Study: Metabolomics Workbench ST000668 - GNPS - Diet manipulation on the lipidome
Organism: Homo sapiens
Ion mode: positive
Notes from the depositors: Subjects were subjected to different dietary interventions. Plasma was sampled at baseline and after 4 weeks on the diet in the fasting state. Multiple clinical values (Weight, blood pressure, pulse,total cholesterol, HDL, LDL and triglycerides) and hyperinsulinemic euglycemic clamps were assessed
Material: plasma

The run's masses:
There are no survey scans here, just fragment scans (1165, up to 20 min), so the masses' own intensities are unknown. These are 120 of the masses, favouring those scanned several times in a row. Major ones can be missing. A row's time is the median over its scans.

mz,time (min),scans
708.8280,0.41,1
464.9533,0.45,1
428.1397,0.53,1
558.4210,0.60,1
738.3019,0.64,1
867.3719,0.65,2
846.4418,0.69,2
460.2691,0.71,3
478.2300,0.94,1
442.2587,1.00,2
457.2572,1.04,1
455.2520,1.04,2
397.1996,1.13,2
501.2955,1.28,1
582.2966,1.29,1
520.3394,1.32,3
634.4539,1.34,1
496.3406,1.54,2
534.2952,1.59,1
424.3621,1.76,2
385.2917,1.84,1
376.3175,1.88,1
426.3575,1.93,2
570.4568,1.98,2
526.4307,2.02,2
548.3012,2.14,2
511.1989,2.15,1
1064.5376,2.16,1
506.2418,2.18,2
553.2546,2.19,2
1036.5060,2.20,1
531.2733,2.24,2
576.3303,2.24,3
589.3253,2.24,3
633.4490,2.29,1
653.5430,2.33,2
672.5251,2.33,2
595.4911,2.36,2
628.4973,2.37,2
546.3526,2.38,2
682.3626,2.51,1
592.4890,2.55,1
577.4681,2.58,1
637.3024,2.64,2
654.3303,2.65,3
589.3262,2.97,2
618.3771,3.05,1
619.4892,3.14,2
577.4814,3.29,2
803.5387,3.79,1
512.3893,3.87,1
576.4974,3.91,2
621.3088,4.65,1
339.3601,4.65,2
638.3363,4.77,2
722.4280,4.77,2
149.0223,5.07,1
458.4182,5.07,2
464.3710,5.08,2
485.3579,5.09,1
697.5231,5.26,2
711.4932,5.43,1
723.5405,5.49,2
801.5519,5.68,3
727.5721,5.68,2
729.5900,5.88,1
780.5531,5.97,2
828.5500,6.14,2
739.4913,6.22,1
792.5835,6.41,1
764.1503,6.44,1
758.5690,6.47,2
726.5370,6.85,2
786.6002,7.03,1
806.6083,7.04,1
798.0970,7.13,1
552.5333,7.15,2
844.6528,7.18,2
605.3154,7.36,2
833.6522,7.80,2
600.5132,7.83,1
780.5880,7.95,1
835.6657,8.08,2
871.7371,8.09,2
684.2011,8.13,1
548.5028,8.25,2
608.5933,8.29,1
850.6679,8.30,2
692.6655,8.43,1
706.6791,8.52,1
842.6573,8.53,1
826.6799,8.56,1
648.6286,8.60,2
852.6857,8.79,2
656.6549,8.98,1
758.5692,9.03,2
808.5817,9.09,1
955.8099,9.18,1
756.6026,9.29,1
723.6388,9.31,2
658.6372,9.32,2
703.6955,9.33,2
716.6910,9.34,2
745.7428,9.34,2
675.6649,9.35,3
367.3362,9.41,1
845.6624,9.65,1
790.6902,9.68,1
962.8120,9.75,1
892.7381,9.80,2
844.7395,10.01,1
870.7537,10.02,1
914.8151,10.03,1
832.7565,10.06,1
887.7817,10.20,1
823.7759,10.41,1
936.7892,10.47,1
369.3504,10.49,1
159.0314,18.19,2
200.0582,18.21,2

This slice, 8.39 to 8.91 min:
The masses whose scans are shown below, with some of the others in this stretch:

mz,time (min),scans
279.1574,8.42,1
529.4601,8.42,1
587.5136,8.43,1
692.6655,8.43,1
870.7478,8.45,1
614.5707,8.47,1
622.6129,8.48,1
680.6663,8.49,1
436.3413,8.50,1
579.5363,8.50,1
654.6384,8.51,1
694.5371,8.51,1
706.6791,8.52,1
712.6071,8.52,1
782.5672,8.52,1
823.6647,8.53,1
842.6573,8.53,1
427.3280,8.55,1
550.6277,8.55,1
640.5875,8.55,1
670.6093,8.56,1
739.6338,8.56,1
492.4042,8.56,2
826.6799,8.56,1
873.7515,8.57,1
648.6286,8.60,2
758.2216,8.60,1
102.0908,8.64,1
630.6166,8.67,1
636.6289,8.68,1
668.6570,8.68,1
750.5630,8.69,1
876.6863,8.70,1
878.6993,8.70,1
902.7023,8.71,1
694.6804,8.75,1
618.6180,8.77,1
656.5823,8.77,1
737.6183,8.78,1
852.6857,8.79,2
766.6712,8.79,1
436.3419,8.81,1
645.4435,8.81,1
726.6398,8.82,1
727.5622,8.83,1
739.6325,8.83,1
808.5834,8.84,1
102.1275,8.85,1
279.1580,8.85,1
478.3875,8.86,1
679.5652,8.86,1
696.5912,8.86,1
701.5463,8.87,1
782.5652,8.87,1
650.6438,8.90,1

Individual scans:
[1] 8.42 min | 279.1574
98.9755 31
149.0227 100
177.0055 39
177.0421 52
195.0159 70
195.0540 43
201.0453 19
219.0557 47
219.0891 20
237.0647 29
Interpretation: Likely formula C16H22O4 ([M+H]+, ion C16H23O4+). Much of the strong signal is not assigned to this ion.

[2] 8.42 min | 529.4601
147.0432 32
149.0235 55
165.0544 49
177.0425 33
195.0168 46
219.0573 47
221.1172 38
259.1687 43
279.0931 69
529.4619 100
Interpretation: Ion formula C35H61O3+; adduct and structure open. This scan alone may not settle the call.

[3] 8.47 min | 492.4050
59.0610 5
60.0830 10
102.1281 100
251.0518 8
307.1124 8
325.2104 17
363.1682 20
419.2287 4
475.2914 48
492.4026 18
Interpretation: Ion formula C30H54NO4+; adduct and structure open. This scan alone may not settle the call. Confidence 0.93.

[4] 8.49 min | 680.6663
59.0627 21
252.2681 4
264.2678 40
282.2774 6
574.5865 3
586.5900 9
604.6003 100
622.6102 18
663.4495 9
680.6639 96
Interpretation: Reads as inorganic or metal-containing ion. This scan alone may not settle the call. Confidence 0.78.

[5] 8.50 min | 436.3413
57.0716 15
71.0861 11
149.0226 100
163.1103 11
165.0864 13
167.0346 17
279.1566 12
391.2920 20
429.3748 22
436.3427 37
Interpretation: Likely formula C26H42O4 ([M+NH4]+, ion C26H46NO4+). Confidence 0.86. Likely class: Benzene and substituted derivatives. This scan alone may not settle the call.
Peak assignments: m/z 71.0861 C5H11+; m/z 149.0226 C8H5O3+; m/z 167.0346 C8H7O4+; m/z 436.3427 precursor
Possible structures for C26H42O4 [M+NH4]+ (probability): Dinonyl phthalate, CCCCCCCCCOC(=O)c1ccccc1C(=O)OCCCCCCCCC: 10%; Octyl decyl phthalate, CCCCCCCCCCOC(=O)c1ccccc1C(=O)OCCCCCCCC: 5%; 1-O-heptyl 2-O-undecyl benzene-1,2-dicarboxylate, CCCCCCCCCCCOC(=O)c1ccccc1C(=O)OCCCCCCC: 3%; bis(2-ethylheptyl) benzene-1,2-dicarboxylate, CCCCCC(CC)COC(=O)c1ccccc1C(=O)OCC(CC)CCCCC: 3%; other: 79%

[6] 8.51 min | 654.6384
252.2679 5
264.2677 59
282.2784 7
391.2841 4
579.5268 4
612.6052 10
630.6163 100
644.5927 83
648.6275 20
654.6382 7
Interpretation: Reads as inorganic or metal-containing ion. This scan alone may not settle the call. Confidence 0.78.

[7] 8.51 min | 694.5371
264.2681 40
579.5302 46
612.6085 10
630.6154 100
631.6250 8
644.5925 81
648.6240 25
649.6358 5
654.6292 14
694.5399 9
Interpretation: Best ion formula, uncertain: C37H77NO8P+. Much of the strong signal is not assigned to this ion.

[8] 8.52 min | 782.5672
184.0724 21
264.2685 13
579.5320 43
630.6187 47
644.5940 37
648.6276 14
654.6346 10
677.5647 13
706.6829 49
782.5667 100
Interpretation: Best ion formula, uncertain: C44H81NO8P+. Confidence 0.58.
Peak assignments: m/z 184.0724 C5H15NO4P+; m/z 264.2685 C18H34N+; m/z 579.5320 C37H71O4+; m/z 630.6187 C42H80NO2+ (C2HO6P lost); m/z 677.5647 C42H78O4P+ (C2H3NO4 lost); m/z 782.5667 precursor

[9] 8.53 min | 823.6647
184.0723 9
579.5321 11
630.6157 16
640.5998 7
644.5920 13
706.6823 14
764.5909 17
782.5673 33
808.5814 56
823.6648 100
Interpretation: Best ion formula, uncertain: C46H93N2NaO6P+.

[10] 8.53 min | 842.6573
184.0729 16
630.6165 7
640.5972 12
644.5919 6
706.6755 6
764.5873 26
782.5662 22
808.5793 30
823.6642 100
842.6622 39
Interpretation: Best ion formula, uncertain: C48H93NO8P+. Much of the strong signal is not assigned to this ion.

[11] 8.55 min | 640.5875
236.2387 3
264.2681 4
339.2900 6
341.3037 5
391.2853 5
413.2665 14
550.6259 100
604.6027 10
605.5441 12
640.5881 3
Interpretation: Ion formula C39H78NO5+; adduct and structure open. Much of the strong signal is not assigned to this ion.

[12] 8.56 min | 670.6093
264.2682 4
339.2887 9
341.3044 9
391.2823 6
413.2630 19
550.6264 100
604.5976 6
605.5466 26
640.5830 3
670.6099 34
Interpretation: Likely formula C42H81NO3 ([M+Na]+, ion C42H81NNaO3+). This scan alone may not settle the call. Confidence 0.84.
Peak assignments: m/z 264.2682 C18H34N+; m/z 341.3044 C21H41O3+; m/z 550.6264 C38H80N+ (C4HNaO3 lost); m/z 604.5976 C38H79NNaO2+ (C4H2O lost); m/z 670.6099 precursor

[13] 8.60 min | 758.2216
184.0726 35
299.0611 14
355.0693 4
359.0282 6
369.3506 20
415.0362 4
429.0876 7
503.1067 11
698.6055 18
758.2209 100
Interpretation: Reads as siloxane background ion. Confidence 0.95.

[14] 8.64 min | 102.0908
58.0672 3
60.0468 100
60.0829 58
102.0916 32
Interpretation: Best ion formula, uncertain: C5H12NO+.

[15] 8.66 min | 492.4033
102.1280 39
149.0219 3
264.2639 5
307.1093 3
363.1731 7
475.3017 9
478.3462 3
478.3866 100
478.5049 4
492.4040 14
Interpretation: Ion formula C30H54NO4+; adduct and structure open. This scan alone may not settle the call. Confidence 0.93.
Peak assignments: m/z 478.3866 C29H52NO4+ (CH2 lost); m/z 492.4040 precursor

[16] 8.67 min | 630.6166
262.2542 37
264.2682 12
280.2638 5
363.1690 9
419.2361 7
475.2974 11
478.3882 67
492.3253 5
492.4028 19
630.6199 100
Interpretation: Best ion formula, uncertain: C42H80NO2+.

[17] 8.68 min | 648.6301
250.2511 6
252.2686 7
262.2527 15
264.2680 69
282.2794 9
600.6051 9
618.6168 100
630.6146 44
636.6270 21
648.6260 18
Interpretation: Comes out with scan 12, and together they fit one molecule, C42H81NO3, as [M+Na]+ there and [M+H]+ here. ceramide; Cer 18:1;O2/24:1; C42H81NO3; [M+H]+. Double-bond positions are not determined.
Peak assignments: m/z 250.2511 C17H32N+; m/z 252.2686 C17H34N+; m/z 262.2527 C18H32N+; m/z 264.2680 C18H34N+; m/z 282.2794 C18H36NO+; m/z 600.6051 C41H78NO+ (CH4O2 lost); m/z 618.6168 C41H80NO2+ (CH2O lost); m/z 630.6146 C42H80NO2+ (H2O lost); m/z 648.6260 precursor

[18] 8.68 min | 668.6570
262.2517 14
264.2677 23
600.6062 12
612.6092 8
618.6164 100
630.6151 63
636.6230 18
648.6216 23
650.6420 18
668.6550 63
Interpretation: Likely the lipid Cer 42:0;O3 (C42H85NO4, [M+H]+). Confidence 0.71.
Peak assignments: m/z 262.2517 C18H32N+; m/z 264.2677 C18H34N+; m/z 600.6062 C41H78NO+; m/z 618.6164 C41H80NO2+; m/z 650.6420 C42H84NO3+ (H2O lost); m/z 668.6550 precursor

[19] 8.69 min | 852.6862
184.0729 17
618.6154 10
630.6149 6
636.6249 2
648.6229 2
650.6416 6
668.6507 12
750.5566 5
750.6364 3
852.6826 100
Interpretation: Lipid: PC O-42:4 (C50H94NO7P, [M+H]+). Sum composition; the individual chains are not resolved.
Peak assignments: m/z 184.0729 C5H15NO4P+; m/z 618.6154 C41H80NO2+; m/z 630.6149 C42H80NO2+; m/z 636.6249 C41H82NO3+; m/z 650.6416 C42H84NO3+; m/z 750.5566 C44H79O7P+•; m/z 852.6826 precursor

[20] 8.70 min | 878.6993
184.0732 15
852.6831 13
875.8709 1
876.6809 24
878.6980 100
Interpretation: Best ion formula, uncertain: C52H97NO7P+. Confidence 0.72. Likely class: Glycerophospholipids.
Peak assignments: m/z 184.0732 C5H15NO4P+; m/z 852.6831 C50H95NO7P+ (C2H2 lost); m/z 878.6980 precursor

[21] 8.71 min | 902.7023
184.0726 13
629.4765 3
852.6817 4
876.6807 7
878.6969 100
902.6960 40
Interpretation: Best ion formula, uncertain: C54H97NO7P+.

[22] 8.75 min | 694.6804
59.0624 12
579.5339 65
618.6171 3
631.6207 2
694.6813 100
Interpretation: Reads as inorganic or metal-containing ion. Confidence 0.80.

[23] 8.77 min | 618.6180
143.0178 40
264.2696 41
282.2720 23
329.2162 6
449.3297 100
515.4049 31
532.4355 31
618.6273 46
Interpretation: Best ion formula, uncertain: C41H80NO2+. Much of the strong signal is not assigned to this ion.

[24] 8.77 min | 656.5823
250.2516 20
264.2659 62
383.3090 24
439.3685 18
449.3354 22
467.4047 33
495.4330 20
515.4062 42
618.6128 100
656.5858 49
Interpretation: Ion formula C39H78NO6+; adduct and structure open. This scan alone may not settle the call. Much of the strong signal is not assigned to this ion.

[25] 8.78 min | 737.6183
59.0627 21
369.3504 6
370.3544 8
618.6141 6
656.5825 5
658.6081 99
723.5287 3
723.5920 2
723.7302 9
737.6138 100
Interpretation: Best ion formula, uncertain: C47H81N2O4+. This ion alone may not settle the call.

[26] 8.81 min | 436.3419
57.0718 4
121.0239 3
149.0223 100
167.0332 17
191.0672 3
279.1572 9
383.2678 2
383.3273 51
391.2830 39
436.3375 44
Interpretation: Best ion formula, uncertain: C26H46NO4+. Confidence 0.51.
Peak assignments: m/z 149.0223 C8H5O3+; m/z 167.0332 C8H7O4+; m/z 279.1572 C16H23O4+ (C10H23N lost); m/z 391.2830 C24H39O4+ (C2H7N lost); m/z 436.3375 precursor

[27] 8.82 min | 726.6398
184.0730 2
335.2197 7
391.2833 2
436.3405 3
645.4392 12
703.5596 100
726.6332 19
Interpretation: Best ion formula, uncertain: C47H84NO4+. This scan alone may not settle the call. Much of the strong signal is not assigned to this ion.

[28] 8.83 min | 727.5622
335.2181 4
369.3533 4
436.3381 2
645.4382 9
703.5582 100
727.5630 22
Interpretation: Best ion formula, uncertain: C47H76NaO4+. This ion alone may not settle the call.

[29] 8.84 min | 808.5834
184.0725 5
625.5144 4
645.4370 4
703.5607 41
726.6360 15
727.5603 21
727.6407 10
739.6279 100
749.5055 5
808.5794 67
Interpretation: Best ion formula, uncertain: C44H84NNaO8P+. This ion alone may not settle the call.

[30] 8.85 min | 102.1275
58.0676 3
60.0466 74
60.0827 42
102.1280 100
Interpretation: Best ion formula, uncertain: C6H16N+.

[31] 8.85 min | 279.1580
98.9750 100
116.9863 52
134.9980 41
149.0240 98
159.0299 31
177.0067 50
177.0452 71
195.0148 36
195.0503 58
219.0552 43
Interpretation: Ion formula C16H23O4+; adduct and structure open. This scan alone may not settle the call. Much of the strong signal is not assigned to this ion.

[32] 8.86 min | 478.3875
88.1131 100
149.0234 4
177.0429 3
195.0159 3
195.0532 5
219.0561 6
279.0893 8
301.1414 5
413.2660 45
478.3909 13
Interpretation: Best ion formula, uncertain: C29H52NO4+. This scan alone may not settle the call. Confidence 0.78.
Peak assignments: m/z 88.1131 C5H14N+; m/z 478.3909 precursor

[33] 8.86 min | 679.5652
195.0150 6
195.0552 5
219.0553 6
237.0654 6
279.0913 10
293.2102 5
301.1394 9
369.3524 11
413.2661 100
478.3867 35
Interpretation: Ion formula C45H75O4+; adduct and structure open. Confidence 0.94. Likely class: Steroids and steroid derivatives. This scan alone may not settle the call.
Peak assignments: m/z 293.2102 C18H29O3+; m/z 369.3524 C27H45+; m/z 413.2661 C26H37O4+

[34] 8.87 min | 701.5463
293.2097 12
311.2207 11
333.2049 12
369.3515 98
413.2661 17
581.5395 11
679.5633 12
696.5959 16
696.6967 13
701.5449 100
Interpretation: Best ion formula, uncertain: C45H74NaO4+. This ion alone may not settle the call. Confidence 0.77.
Peak assignments: m/z 369.3515 C27H45+; m/z 701.5449 precursor

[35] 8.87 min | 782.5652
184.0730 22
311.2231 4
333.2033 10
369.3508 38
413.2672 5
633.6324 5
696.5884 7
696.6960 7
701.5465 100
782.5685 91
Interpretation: A weak lead: PC 36:4, C44H80NO8P, [M+H]+. This scan alone may not settle the call. Confidence 0.55.
Peak assignments: m/z 184.0730 C5H15NO4P+; m/z 333.2033 C20H29O4+; m/z 369.3508 C27H45+; m/z 701.5465 C40H78O7P+ (C4H3NO lost); m/z 782.5685 precursor

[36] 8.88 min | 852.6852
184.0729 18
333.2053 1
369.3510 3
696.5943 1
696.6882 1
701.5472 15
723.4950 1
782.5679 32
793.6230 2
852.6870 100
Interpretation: Lipid: PC O-42:4 (C50H94NO7P, [M+H]+).
Peak assignments: m/z 184.0729 C5H15NO4P+; m/z 369.3510 C27H45+; m/z 701.5472 C40H78O7P+ (C10H17N lost); m/z 852.6870 precursor

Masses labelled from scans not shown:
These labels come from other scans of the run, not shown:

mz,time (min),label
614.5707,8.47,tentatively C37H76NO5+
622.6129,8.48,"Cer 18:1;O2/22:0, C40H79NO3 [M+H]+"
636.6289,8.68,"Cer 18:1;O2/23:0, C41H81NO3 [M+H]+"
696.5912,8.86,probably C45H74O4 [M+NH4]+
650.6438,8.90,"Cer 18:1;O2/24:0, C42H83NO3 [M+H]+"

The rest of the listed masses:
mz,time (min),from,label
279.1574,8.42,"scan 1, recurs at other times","probably C16H22O4 [M+H]+ (the spectrum may be mixed) (perhaps background, or a peak's tail)"
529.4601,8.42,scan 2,probably C35H61O3+
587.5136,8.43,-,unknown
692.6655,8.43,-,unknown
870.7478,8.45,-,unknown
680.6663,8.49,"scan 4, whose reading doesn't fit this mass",unknown
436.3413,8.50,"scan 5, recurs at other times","probably C26H42O4 [M+NH4]+ (perhaps background, or a peak's tail)"
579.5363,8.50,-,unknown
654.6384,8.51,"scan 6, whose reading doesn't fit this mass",unknown
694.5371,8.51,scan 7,tentatively C37H77NO8P+ (the spectrum may be mixed)
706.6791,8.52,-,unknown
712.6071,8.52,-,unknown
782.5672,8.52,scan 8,tentatively C44H81NO8P+
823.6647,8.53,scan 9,tentatively C46H93N2NaO6P+
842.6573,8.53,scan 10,tentatively C48H93NO8P+ (the spectrum may be mixed)
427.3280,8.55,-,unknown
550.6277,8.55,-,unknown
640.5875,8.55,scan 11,probably C39H78NO5+ (the spectrum may be mixed)
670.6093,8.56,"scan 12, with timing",probably [M+Na]+ of the molecule that gives 648.6286 (Cer 18:1;O2/24:1)
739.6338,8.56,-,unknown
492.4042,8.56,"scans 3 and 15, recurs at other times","probably C30H54NO4+ (perhaps background, or a peak's tail)"
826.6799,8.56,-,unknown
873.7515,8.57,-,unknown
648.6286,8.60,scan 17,"Cer 18:1;O2/24:1, C42H81NO3 [M+H]+"
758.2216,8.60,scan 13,probably a siloxane background ion
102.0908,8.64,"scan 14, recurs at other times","tentatively C5H12NO+ (perhaps background, or a peak's tail)"
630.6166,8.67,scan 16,tentatively C42H80NO2+
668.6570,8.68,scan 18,"likely Cer 42:0;O3, C42H85NO4 [M+H]+"
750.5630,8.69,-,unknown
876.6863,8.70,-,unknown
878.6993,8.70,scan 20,tentatively C52H97NO7P+
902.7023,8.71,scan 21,tentatively C54H97NO7P+
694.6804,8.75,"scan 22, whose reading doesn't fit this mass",unknown
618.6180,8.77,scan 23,tentatively C41H80NO2+ (the spectrum may be mixed)
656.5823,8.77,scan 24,probably C39H78NO6+ (the spectrum may be mixed)
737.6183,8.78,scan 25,tentatively C47H81N2O4+
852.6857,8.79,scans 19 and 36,"PC O-42:4, C50H94NO7P [M+H]+"
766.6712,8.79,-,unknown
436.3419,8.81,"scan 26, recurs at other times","tentatively C26H46NO4+ (perhaps background, or a peak's tail)"
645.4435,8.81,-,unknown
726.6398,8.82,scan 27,tentatively C47H84NO4+ (the spectrum may be mixed)
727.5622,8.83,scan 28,tentatively C47H76NaO4+
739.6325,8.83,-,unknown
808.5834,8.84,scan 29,tentatively C44H84NNaO8P+
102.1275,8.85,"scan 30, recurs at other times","tentatively C6H16N+ (perhaps background, or a peak's tail)"
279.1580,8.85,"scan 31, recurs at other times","probably C16H23O4+ (the spectrum may be mixed) (perhaps background, or a peak's tail)"
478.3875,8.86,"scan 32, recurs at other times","tentatively C29H52NO4+ (perhaps background, or a peak's tail)"
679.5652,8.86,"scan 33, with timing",probably [M+H]+ of the molecule that gives 696.5912 (C45H74O4)
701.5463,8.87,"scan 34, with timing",probably [M+Na]+ of the molecule that gives 696.5912 (C45H74O4)
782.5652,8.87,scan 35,"tentatively PC 36:4, C44H80NO8P [M+H]+"

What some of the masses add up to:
- At 8.60 min, 2 masses probably come from one molecule, Cer 18:1;O2/24:1 (C42H81NO3): 648.6286 [M+H]+ and 670.6093 [M+Na]+.
- At 8.86 min, 3 masses probably come from one molecule, C45H74O4: 696.5912 [M+NH4]+, 679.5652 [M+H]+ and 701.5463 [M+Na]+.